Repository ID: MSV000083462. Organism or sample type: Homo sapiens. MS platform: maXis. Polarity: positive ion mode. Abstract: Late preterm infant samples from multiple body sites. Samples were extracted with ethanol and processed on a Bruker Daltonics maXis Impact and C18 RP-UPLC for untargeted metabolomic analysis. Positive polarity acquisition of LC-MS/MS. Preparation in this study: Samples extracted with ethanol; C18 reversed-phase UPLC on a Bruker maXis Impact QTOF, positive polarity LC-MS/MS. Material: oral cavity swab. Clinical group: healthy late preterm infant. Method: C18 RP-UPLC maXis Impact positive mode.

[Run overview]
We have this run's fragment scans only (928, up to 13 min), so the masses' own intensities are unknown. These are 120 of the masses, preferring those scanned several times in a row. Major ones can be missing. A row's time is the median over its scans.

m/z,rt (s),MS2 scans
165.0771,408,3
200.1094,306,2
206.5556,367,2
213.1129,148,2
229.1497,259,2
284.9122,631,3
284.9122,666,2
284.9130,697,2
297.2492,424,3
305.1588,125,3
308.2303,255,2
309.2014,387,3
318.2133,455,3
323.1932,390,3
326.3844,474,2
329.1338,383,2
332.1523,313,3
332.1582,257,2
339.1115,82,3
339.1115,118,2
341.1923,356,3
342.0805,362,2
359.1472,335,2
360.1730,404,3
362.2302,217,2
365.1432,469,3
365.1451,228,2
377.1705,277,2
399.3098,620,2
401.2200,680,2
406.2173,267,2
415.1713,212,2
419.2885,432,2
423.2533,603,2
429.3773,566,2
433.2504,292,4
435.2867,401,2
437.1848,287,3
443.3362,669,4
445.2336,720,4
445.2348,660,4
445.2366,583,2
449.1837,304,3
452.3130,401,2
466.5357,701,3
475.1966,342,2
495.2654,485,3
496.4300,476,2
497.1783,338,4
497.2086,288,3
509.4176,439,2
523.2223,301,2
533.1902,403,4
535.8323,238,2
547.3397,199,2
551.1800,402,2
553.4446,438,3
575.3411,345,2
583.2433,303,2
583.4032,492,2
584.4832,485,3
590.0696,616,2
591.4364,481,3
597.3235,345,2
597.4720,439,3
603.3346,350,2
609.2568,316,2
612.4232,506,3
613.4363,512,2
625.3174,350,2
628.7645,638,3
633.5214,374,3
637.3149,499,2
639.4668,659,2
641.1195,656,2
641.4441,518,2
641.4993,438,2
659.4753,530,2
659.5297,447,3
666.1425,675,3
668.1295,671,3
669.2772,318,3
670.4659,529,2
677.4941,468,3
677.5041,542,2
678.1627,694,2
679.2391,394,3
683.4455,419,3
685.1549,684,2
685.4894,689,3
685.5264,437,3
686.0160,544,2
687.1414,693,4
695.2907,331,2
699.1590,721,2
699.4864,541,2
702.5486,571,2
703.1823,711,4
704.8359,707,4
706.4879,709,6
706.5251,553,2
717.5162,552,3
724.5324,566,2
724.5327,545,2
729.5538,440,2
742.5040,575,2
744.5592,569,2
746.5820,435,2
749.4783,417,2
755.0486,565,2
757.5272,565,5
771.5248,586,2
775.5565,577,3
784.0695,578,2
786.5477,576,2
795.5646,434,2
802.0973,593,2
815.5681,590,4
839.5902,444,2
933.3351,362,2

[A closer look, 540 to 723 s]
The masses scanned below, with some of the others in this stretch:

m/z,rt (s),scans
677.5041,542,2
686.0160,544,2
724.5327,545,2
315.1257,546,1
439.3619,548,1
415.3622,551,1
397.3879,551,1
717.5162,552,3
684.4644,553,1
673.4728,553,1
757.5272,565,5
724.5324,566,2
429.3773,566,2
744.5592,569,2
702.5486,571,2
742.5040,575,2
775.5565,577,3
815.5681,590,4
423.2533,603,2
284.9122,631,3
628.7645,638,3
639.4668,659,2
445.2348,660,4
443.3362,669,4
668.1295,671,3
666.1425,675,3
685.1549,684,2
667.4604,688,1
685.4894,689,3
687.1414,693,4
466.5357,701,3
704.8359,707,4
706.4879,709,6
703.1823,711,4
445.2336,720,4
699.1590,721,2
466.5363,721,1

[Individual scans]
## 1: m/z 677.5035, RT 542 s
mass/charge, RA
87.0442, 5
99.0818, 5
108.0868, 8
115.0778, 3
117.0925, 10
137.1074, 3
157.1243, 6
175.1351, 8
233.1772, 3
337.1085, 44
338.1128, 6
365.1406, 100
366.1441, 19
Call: Tentative composition C37H70N2NaO7+. This scan alone may not settle the call.

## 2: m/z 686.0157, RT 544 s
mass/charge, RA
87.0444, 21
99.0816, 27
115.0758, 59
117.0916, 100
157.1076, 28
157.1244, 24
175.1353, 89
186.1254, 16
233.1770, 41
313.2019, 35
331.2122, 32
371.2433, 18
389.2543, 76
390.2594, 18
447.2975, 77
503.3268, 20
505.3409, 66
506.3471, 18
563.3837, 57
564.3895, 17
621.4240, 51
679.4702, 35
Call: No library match. No confident formula. Low-mass fragments fit 157.1244 C9H17O2+, 87.0444 C4H7O2+.

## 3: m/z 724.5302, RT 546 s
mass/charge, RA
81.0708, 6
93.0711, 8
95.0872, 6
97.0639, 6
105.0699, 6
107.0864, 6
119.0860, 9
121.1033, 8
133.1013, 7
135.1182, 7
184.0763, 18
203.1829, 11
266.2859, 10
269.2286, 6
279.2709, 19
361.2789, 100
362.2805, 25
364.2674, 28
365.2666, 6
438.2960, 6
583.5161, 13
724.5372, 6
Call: The ion is C41H75NO7P+. Confidence 0.91. Class: Glycerophospholipids. This scan alone may not settle the call.
Peak assignments:
- 81.0708 C6H9+
- 93.0711 C7H9+
- 95.0872 C7H11+
- 97.0639 C6H9O+
- 105.0699 C8H9+
- 107.0864 C8H11+
- 119.0860 C9H11+
- 133.1013 C10H13+
- 135.1182 C10H15+
- 184.0763 C12H10NO+
- 266.2859 C18H36N+
- 269.2286 C20H29+
- 279.2709 C19H35O+
- 365.2666 C22H37O4+
- 438.2960 C21H45NO6P+
- 724.5372 precursor

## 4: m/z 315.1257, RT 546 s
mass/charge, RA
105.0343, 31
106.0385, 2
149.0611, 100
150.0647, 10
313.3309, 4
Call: Likely Diethylene glycol dibenzoate, O=C(OCCOCCOC(=O)c1ccccc1)c1ccccc1 or a close isomer (C18H18O5, [M+H]+). Confidence 0.89.
Ranked candidates for C18H18O5 [M+H]+:
- Diethylene glycol dibenzoate, O=C(OCCOCCOC(=O)c1ccccc1)c1ccccc1 (0.45)
- other (0.55)
Peak assignments:
- 105.0343 C7H5O+
- 149.0611 C9H9O2+

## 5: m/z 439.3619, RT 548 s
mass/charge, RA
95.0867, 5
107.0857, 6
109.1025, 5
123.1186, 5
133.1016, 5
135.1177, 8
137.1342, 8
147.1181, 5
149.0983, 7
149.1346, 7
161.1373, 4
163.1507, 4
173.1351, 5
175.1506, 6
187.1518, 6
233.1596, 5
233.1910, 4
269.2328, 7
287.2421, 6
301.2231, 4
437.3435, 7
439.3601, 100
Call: The ion is C30H47O2+.

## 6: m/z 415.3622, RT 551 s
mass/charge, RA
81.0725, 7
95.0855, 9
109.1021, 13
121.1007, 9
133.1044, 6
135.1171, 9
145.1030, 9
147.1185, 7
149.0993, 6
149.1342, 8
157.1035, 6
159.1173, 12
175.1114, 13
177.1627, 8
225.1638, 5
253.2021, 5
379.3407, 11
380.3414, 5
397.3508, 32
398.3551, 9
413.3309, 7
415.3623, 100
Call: The ion is C28H47O2+. Confidence 0.96. Class: Steroids and steroid derivatives. This scan alone may not settle the call.
Ranked candidates for C28H46O2 [M+H]+:
- CC(CCCC(C)(C)C)C1CCC2C3C(=O)C=C4CC(O)CCC4(C)C3CCC12C (0.17)
- 24-methylenecholest-4-ene-3beta,6beta-diol, C=C(CCC(C)C1CCC2C3CC(O)C4=CC(O)CCC4(C)C3CCC12C)C(C)C (0.11)
- 7-Ketocampesterol, CC(C)C(C)CCC(C)C1CCC2C3C(=O)C=C4CC(O)CCC4(C)C3CCC12C (0.07)
- C=C(CCC(C)C1CCC2C3C(O)C(O)C4=CCCCC4(C)C3CCC12C)C(C)C (0.05)
- CC(C)C(C)CCC(C)C1CCC2C3CC(=O)C4CCC(=O)CC4(C)C3CCC12C (0.04)
- other (0.56)
Peak assignments:
- 95.0855 C7H11+
- 109.1021 C8H13+
- 121.1007 C9H13+
- 135.1171 C10H15+
- 145.1030 C11H13+
- 147.1185 C11H15+
- 149.1342 C11H17+
- 159.1173 C12H15+
- 175.1114 C12H15O+
- 177.1627 C13H21+
- 225.1638 C17H21+
- 379.3407 C28H43+ (loss of 2 H2O)
- 397.3508 C28H45O+ (loss of H2O)
- 415.3623 precursor

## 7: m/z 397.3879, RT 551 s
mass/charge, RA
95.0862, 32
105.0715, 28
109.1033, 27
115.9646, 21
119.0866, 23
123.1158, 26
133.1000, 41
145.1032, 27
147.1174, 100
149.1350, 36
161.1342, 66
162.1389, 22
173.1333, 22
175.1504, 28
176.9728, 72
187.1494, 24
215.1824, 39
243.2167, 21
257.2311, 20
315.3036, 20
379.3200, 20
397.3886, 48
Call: Tentative composition C29H49+. This scan alone may not settle the call. Confidence 0.81.
Peak assignments:
- 95.0862 C7H11+
- 105.0715 C8H9+
- 119.0866 C9H11+
- 123.1158 C9H15+
- 133.1000 C10H13+
- 145.1032 C11H13+
- 147.1174 C11H15+
- 161.1342 C12H17+
- 173.1333 C13H17+
- 175.1504 C13H19+
- 187.1494 C14H19+
- 315.3036 C23H39+ (loss of C6H10)

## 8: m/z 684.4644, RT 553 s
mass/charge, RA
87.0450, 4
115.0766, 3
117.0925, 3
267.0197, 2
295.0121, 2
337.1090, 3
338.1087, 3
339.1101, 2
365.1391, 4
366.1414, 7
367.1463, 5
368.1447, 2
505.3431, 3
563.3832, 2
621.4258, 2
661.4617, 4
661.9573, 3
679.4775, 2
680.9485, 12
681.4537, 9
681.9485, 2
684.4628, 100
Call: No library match. No confident formula. Low-mass fragments fit 87.0450 C4H7O2+.

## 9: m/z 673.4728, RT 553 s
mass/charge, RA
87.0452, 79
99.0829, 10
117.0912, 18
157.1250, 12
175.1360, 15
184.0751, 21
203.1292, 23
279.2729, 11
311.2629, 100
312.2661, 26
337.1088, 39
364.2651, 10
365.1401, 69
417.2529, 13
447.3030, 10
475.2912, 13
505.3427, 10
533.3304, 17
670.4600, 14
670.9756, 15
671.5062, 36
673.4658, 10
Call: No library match. No confident formula. Low-mass fragments fit 87.0452 C4H7O2+.

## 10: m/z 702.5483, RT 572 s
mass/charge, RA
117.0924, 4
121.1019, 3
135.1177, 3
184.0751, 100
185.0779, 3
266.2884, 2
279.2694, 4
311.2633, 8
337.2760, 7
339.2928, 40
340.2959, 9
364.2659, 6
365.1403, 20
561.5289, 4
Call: The ion is C39H77NO7P+. Confidence 1.00. Class: Glycerophospholipids.
Peak assignments:
- 279.2694 C19H35O+
- 337.2760 C21H37O3+
- 561.5289 C37H69O3+

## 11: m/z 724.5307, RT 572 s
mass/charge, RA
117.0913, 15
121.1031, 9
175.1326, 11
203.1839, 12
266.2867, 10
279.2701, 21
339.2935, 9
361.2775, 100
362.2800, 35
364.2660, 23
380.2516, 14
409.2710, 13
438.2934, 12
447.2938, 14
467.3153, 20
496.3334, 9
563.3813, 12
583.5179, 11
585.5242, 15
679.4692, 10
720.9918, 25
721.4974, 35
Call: The ion is C41H75NO7P+. Confidence 0.99. Class: Glycerophospholipids.
Peak assignments:
- 117.0913 C6H13O2+
- 121.1031 C9H13+
- 175.1326 C9H19O3+
- 266.2867 C18H36N+
- 279.2701 C19H35O+
- 409.2710 C20H42O6P+
- 467.3153 C23H48O7P+
- 585.5242 C39H69O3+
- 679.4692 C39H68O7P+ (loss of C2H7N)

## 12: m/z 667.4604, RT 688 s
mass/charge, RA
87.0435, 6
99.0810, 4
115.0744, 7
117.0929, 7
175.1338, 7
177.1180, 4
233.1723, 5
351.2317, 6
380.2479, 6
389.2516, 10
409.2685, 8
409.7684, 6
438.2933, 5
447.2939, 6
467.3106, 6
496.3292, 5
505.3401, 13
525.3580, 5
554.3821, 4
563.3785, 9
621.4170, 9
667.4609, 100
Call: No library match. No confident formula. Losses from the precursor: C2H6O to 621.4170. Low-mass fragments fit 117.0929 C6H13O2+, 87.0435 C4H7O2+.

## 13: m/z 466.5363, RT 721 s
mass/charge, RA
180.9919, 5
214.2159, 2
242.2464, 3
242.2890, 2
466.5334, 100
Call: Tentative composition C32H68N+. This scan alone may not settle the call.

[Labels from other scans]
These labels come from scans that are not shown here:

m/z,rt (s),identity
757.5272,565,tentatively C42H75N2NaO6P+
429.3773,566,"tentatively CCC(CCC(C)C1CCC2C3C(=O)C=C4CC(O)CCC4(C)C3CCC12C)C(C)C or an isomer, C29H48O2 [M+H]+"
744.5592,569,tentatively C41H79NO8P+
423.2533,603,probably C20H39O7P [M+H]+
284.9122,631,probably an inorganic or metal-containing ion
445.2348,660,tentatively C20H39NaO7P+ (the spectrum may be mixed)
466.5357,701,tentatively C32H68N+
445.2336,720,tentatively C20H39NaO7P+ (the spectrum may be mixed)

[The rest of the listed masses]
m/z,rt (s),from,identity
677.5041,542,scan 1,tentatively C37H70N2NaO7+
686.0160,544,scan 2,unknown
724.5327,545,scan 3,probably C41H75NO7P+
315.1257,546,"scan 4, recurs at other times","likely Diethylene glycol dibenzoate or an isomer, C18H18O5 [M+H]+, usually a lab contaminant (perhaps background, or a peak's tail)"
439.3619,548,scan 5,probably C30H47O2+
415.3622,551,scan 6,probably C28H47O2+
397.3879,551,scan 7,tentatively C29H49+
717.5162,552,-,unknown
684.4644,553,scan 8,unknown
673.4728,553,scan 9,unknown
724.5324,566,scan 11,C41H75NO7P+
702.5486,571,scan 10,C39H77NO7P+
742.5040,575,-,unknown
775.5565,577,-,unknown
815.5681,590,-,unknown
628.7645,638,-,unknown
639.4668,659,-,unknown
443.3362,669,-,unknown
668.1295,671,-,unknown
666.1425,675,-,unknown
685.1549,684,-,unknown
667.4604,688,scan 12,unknown
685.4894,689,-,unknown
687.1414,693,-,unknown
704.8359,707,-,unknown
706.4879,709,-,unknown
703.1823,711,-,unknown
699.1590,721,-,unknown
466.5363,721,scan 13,tentatively C32H68N+